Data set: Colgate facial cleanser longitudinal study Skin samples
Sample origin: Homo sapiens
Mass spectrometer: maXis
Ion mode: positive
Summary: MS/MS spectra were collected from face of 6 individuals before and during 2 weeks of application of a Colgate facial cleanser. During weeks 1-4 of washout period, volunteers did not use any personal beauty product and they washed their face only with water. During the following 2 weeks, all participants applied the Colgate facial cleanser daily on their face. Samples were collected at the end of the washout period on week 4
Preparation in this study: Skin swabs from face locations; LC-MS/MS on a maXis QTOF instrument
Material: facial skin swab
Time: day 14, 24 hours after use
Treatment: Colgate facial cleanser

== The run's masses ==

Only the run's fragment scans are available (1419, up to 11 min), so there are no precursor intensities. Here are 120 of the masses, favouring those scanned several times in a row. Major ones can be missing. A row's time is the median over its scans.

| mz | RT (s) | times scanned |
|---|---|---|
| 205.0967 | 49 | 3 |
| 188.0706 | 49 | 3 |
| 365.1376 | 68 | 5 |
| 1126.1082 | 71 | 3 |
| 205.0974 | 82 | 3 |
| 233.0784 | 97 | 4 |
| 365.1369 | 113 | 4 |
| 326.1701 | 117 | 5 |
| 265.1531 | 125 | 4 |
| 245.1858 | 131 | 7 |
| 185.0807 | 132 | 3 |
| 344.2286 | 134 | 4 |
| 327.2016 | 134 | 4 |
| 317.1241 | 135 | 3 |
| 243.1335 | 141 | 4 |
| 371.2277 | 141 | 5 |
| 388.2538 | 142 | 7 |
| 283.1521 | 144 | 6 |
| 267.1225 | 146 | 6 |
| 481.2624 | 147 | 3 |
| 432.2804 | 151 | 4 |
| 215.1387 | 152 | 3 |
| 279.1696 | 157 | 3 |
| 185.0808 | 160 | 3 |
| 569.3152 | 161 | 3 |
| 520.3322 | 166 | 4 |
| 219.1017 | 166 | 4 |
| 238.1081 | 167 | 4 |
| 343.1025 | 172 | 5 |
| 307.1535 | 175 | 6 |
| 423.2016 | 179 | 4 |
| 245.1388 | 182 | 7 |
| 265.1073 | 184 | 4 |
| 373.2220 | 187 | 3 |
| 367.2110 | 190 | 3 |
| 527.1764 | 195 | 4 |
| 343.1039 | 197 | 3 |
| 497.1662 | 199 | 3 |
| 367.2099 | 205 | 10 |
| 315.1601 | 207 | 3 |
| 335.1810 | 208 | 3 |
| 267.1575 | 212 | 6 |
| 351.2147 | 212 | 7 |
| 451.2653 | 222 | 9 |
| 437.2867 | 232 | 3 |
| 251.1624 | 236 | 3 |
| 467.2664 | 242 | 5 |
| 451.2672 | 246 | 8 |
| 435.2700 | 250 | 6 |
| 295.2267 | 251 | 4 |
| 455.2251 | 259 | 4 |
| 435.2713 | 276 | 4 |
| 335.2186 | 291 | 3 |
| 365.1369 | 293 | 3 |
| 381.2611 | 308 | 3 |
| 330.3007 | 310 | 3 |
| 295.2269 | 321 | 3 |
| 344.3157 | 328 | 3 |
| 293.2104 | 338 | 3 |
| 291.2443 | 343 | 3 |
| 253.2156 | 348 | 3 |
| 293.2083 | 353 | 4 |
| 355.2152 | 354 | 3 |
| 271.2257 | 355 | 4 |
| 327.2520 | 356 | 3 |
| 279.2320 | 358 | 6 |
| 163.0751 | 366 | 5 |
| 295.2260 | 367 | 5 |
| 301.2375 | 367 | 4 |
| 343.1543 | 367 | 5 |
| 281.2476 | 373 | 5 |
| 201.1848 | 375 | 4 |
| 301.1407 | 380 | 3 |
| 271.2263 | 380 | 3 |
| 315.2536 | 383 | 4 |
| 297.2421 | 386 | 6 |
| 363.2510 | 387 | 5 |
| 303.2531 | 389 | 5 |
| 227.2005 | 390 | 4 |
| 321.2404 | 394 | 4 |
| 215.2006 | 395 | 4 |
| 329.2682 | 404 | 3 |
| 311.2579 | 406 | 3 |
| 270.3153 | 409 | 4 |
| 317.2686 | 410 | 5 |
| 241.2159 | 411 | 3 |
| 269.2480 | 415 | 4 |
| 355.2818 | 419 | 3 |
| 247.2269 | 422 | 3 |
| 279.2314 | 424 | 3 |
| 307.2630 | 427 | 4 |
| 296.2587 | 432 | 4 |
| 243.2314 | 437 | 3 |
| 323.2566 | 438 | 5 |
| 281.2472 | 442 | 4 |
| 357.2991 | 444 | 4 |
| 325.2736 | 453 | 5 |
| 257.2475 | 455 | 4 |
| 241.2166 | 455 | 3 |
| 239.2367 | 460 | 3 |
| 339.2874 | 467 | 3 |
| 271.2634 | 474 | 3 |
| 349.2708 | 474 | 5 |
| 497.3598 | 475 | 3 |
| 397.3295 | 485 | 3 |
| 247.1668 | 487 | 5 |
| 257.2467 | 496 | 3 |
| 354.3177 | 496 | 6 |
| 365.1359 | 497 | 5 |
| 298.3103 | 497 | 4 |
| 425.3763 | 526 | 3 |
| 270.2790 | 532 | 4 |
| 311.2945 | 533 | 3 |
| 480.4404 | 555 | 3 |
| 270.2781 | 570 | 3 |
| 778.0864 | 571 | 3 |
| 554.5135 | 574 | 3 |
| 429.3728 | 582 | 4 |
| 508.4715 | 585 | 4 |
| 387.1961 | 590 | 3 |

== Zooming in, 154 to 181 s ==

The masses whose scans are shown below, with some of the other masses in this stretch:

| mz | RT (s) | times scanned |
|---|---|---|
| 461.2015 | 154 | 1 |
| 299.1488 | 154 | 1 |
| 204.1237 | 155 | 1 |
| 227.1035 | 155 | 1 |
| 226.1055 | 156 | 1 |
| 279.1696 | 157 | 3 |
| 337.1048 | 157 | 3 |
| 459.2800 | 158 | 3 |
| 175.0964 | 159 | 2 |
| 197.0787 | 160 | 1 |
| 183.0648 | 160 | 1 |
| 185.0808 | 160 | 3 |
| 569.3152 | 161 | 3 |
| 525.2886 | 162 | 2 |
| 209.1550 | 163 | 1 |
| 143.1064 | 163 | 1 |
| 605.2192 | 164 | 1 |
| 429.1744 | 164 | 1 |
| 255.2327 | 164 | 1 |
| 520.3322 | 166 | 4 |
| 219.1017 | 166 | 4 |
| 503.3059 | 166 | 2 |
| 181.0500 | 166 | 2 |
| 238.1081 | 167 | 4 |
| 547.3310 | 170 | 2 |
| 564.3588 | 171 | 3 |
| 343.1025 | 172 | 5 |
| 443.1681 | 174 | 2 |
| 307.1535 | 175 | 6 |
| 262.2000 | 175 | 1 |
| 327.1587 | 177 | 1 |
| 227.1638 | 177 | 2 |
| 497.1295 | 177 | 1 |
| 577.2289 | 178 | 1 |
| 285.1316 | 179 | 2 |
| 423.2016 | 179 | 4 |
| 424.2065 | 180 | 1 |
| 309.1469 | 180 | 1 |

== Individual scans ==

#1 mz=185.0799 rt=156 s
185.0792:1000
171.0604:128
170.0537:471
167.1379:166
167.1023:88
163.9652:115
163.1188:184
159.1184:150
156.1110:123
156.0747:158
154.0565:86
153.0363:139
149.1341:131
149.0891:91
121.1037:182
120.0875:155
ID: Ion formula C9H13O4+; adduct and structure open. A better scan would help confirm this. Some main peaks are unassigned, so the spectrum may be mixed.

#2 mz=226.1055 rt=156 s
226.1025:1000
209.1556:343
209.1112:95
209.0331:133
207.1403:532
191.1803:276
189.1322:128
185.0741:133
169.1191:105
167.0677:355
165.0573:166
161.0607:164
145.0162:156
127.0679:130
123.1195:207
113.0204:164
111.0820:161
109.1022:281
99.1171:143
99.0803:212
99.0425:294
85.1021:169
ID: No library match. Formula: undetermined. Low-mass fragments fit 99.1171 C7H15+, 85.1021 C6H13+.

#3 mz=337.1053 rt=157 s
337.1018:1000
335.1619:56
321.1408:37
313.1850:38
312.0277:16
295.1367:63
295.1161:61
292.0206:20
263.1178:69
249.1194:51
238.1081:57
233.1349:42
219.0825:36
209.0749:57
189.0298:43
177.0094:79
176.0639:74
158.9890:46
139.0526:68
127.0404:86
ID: Best ion formula, uncertain: C18H18NaO5+. This ion alone may not settle the call.

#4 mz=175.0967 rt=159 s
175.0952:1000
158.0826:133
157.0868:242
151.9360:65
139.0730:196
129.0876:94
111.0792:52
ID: Ion formula C8H15O4+; adduct and structure open. A better scan would help confirm this.

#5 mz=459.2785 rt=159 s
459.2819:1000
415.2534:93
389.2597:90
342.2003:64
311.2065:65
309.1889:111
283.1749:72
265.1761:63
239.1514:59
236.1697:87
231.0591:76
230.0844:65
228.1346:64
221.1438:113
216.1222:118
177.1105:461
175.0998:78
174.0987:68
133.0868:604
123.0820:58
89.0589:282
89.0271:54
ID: Likely decaethylene glycol, OCCOCCOCCOCCOCCOCCOCCOCCOCCOCCO (C20H42O11, [M+H]+). (p = 0.83). Likely class: Organooxygen compounds.
Possible structures for C20H42O11 [M+H]+ (probability): decaethylene glycol, OCCOCCOCCOCCOCCOCCOCCOCCOCCOCCO (0.83); none of these (0.17)
Fragment ions: 459.2819: precursor; 415.2534: C18H39O10+ loss of C2H4O; 311.2065: C14H31O7+ (*CCOCCOCCOCCOCCOCCOCCO); 309.1889: C14H29O7+ (*CCOCCOCCOCCOCCOCCOCCO); 283.1749: C12H27O7+ (*OCCOCCOCCOCCOCCOCCO); 133.0868: C6H13O3+ (*CCOCCOCCO); 89.0589: C4H9O2+ (*CCOCCO)

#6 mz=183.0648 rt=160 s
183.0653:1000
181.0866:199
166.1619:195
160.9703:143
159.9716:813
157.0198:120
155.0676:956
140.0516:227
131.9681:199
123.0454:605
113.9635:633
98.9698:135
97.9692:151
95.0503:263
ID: Ion formula C9H11O4+; adduct and structure open. A better scan would help confirm this.

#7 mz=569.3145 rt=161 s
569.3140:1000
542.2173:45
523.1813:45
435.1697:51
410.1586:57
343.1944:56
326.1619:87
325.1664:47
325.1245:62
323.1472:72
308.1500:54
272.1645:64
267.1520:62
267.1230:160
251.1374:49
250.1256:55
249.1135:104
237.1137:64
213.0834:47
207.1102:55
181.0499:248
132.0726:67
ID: Best ion formula, uncertain: C24H50NaO13+. This ion alone may not settle the call.

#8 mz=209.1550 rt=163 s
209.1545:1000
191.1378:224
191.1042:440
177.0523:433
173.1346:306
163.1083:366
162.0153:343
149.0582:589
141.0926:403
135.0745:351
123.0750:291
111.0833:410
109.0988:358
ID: Best ion formula, uncertain: C13H21O2+. A better scan would help confirm this. Some main peaks are unassigned, so the spectrum may be mixed.

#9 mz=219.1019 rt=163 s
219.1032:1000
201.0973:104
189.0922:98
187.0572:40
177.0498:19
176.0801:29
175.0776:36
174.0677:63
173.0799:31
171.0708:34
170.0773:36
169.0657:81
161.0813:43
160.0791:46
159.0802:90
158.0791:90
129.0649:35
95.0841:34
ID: Ion formula C13H15O3+; adduct and structure open. A better scan would help confirm this.

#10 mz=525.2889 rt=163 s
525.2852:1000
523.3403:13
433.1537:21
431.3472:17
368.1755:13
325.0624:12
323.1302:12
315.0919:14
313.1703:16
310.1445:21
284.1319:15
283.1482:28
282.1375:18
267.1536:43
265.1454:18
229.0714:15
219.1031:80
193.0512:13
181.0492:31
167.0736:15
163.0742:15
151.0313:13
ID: Ion formula C22H46NaO12+; adduct and structure open. This ion alone may not settle the call.

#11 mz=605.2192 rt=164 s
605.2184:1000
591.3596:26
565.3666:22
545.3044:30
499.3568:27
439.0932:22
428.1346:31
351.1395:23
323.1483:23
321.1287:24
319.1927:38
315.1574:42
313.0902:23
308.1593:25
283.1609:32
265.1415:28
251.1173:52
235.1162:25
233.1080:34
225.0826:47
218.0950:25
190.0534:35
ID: Best ion formula, uncertain: C28H38NaO13+. A better scan would help confirm this.

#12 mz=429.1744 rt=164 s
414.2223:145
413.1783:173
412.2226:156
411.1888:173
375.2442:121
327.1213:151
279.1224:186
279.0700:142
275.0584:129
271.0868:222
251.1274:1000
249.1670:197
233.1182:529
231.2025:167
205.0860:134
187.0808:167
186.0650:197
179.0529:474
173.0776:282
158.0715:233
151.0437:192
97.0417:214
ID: Best ion formula, uncertain: C20H29O10+.

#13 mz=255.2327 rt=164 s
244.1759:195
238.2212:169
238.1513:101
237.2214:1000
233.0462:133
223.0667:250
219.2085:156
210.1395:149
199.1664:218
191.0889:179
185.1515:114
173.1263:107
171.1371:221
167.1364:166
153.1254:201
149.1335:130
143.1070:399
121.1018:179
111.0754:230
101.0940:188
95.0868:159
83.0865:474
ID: A weak lead: FA 16:1, C16H30O2, [M+H]+.

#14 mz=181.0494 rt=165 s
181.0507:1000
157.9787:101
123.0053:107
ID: Ion formula C9H9O4+; adduct and structure open. A better scan would help confirm this.

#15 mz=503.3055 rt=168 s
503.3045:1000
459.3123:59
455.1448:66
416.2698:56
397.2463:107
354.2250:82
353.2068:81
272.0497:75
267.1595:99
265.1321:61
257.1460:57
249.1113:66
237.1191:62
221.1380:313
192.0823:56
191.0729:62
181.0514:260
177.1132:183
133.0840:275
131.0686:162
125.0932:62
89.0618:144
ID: Ion formula C22H47O12+; adduct and structure open. A better scan would help confirm this.

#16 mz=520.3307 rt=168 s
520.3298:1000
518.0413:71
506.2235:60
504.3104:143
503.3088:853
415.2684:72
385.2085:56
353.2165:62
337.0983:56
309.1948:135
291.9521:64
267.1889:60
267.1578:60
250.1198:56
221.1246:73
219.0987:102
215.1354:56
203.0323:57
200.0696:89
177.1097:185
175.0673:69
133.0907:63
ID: Likely undecaethylene glycol, OCCOCCOCCOCCOCCOCCOCCOCCOCCOCCOCCO (C22H46O12, [M+NH4]+). A better scan would help confirm this. (p = 0.86).
Possible structures for C22H46O12 [M+NH4]+ (probability): undecaethylene glycol, OCCOCCOCCOCCOCCOCCOCCOCCOCCOCCOCCO (0.86); none of these (0.14)
Fragment ions: 520.3298: precursor; 503.3088: C22H47O12+ loss of NH3; 267.1578: C15H23O4+; 203.0323: C11H7O4+; 200.0696: C12H10NO2+

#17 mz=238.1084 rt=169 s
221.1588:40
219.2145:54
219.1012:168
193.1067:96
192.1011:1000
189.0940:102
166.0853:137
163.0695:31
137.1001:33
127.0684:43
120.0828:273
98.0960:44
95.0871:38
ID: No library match. Ranked ion formulas (unconfirmed): C12H16NO4+ 0.52. The first would be C12H15NO4 as [M+H]+. Assuming C12H16NO4+: fragments: 192.1011 C11H14NO2+, 166.0853 C9H12NO2+, 98.0960 C6H12N+.

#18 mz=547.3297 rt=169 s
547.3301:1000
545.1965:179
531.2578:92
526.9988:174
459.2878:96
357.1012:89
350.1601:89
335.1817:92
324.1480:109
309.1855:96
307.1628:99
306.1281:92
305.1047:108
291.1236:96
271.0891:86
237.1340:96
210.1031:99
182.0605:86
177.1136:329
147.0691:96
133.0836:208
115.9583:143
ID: Best ion formula, uncertain: C24H51O13+. A better scan would help confirm this.

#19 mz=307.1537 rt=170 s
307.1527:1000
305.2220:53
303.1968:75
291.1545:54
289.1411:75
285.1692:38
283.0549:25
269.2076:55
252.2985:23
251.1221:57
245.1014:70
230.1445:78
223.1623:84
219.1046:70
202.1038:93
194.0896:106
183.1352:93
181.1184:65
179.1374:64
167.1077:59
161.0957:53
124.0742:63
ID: Best ion formula, uncertain: C17H23O5+.

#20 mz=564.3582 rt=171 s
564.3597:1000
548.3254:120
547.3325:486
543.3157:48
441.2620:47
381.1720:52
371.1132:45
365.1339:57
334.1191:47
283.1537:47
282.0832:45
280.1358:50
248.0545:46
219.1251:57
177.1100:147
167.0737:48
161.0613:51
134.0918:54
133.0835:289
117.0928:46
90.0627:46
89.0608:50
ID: Best ion formula, uncertain: C24H54NO13+. A better scan would help confirm this. (p = 0.74).
Fragment ions: 564.3597: precursor; 548.3254: C23H50NO13+ loss of CH4; 547.3325: C24H51O13+ loss of NH3; 283.1537: C15H23O5+; 282.0832: C9H16NO9+; 89.0608: C4H9O2+

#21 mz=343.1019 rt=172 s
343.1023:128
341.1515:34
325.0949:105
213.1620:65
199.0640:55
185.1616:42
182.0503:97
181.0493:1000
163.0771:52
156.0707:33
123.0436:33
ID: C15H19O9+; most likely C15H18O9 as [M+H]+. No structure assigned. A better scan would help confirm this. (p = 0.77).
Fragment ions: 343.1023: precursor; 181.0493: C9H9O4+

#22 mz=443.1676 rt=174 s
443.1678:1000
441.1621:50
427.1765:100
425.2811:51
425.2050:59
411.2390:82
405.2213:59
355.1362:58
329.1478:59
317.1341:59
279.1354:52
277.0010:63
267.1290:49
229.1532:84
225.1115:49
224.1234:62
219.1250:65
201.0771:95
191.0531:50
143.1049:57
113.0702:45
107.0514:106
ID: Best ion formula, uncertain: C22H28NaO8+. A better scan would help confirm this.

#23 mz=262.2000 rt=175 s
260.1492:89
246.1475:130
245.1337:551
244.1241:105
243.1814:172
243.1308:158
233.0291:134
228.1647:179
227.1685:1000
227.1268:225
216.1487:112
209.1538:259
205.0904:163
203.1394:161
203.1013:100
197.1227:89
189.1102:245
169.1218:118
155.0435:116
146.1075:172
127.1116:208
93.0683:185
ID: Ion formula C13H28NO4+; adduct and structure open. A better scan would help confirm this. Some main peaks are unassigned, so the spectrum may be mixed.

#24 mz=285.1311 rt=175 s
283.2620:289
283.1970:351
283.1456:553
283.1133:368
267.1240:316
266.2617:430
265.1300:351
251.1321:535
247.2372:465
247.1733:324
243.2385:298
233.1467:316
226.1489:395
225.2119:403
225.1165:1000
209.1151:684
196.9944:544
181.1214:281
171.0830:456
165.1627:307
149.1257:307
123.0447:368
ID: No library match. Formula: undetermined.

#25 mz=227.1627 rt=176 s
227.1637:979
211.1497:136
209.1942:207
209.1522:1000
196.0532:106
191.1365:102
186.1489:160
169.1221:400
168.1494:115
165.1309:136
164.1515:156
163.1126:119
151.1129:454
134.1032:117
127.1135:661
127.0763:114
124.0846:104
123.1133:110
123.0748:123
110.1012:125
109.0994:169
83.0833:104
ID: Ion formula C13H23O3+; adduct and structure open. A better scan would help confirm this.

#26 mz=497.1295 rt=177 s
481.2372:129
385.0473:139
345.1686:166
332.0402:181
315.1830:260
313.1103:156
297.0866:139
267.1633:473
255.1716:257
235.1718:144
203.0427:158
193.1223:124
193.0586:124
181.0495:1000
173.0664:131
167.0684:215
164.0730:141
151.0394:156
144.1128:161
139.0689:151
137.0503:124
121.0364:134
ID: Ion formula C22H25O13+; adduct and structure open. A better scan would help confirm this. Some main peaks are unassigned, so the spectrum may be mixed.

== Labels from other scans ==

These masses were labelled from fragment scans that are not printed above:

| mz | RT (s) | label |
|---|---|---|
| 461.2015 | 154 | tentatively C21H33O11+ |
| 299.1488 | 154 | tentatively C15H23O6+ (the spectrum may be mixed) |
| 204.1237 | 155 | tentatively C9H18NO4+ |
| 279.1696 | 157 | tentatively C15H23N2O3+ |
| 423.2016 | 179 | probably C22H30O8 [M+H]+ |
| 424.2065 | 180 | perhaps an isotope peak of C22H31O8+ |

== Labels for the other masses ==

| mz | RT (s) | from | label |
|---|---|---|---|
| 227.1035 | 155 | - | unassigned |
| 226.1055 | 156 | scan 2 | unassigned |
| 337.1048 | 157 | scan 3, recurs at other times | tentatively C18H18NaO5+ (perhaps background, or a peak's tail) |
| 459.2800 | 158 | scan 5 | likely decaethylene glycol, C20H42O11 [M+H]+, usually a lab contaminant |
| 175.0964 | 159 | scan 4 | probably C8H15O4+ |
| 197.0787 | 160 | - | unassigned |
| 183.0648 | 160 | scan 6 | probably C9H11O4+ |
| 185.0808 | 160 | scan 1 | probably C9H13O4+ (the spectrum may be mixed) |
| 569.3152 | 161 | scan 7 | tentatively C24H50NaO13+, in a PEG-type series, so probably a contaminant |
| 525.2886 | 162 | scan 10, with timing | probably [M+Na]+ of the molecule that gives 520.3322 (likely undecaethylene glycol), usually a lab contaminant |
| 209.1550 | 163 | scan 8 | tentatively C13H21O2+ (the spectrum may be mixed) |
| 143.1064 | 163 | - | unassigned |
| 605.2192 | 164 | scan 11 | tentatively C28H38NaO13+ |
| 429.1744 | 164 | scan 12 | tentatively C20H29O10+ |
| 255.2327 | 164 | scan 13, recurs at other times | tentatively FA 16:1, C16H30O2 [M+H]+ (perhaps background, or a peak's tail) |
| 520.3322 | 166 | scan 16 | likely undecaethylene glycol, C22H46O12 [M+NH4]+, usually a lab contaminant |
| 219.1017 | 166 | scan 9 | probably C13H15O3+ |
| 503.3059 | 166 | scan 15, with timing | probably [M+H]+ of the molecule that gives 520.3322 (likely undecaethylene glycol), usually a lab contaminant |
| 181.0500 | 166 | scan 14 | probably C9H9O4+ |
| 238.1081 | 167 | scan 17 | unassigned |
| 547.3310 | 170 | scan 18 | tentatively C24H51O13+, in a PEG-type series, so probably a contaminant |
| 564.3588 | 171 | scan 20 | tentatively C24H54NO13+ |
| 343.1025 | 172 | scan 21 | probably C15H18O9 [M+H]+ |
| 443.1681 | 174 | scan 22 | tentatively C22H28NaO8+ |
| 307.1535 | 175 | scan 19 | tentatively C17H23O5+ |
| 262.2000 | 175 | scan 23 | probably C13H28NO4+ (the spectrum may be mixed) |
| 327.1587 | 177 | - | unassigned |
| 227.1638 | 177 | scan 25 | probably C13H23O3+ |
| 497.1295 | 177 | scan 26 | probably C22H25O13+ (the spectrum may be mixed) |
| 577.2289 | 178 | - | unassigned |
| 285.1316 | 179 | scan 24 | unassigned |
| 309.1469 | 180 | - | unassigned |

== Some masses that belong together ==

- At 166 s, 3 masses probably come from one molecule, likely undecaethylene glycol (C22H46O12), usually a lab contaminant: 520.3322 [M+NH4]+, 503.3059 [M+H]+ and 525.2886 [M+Na]+.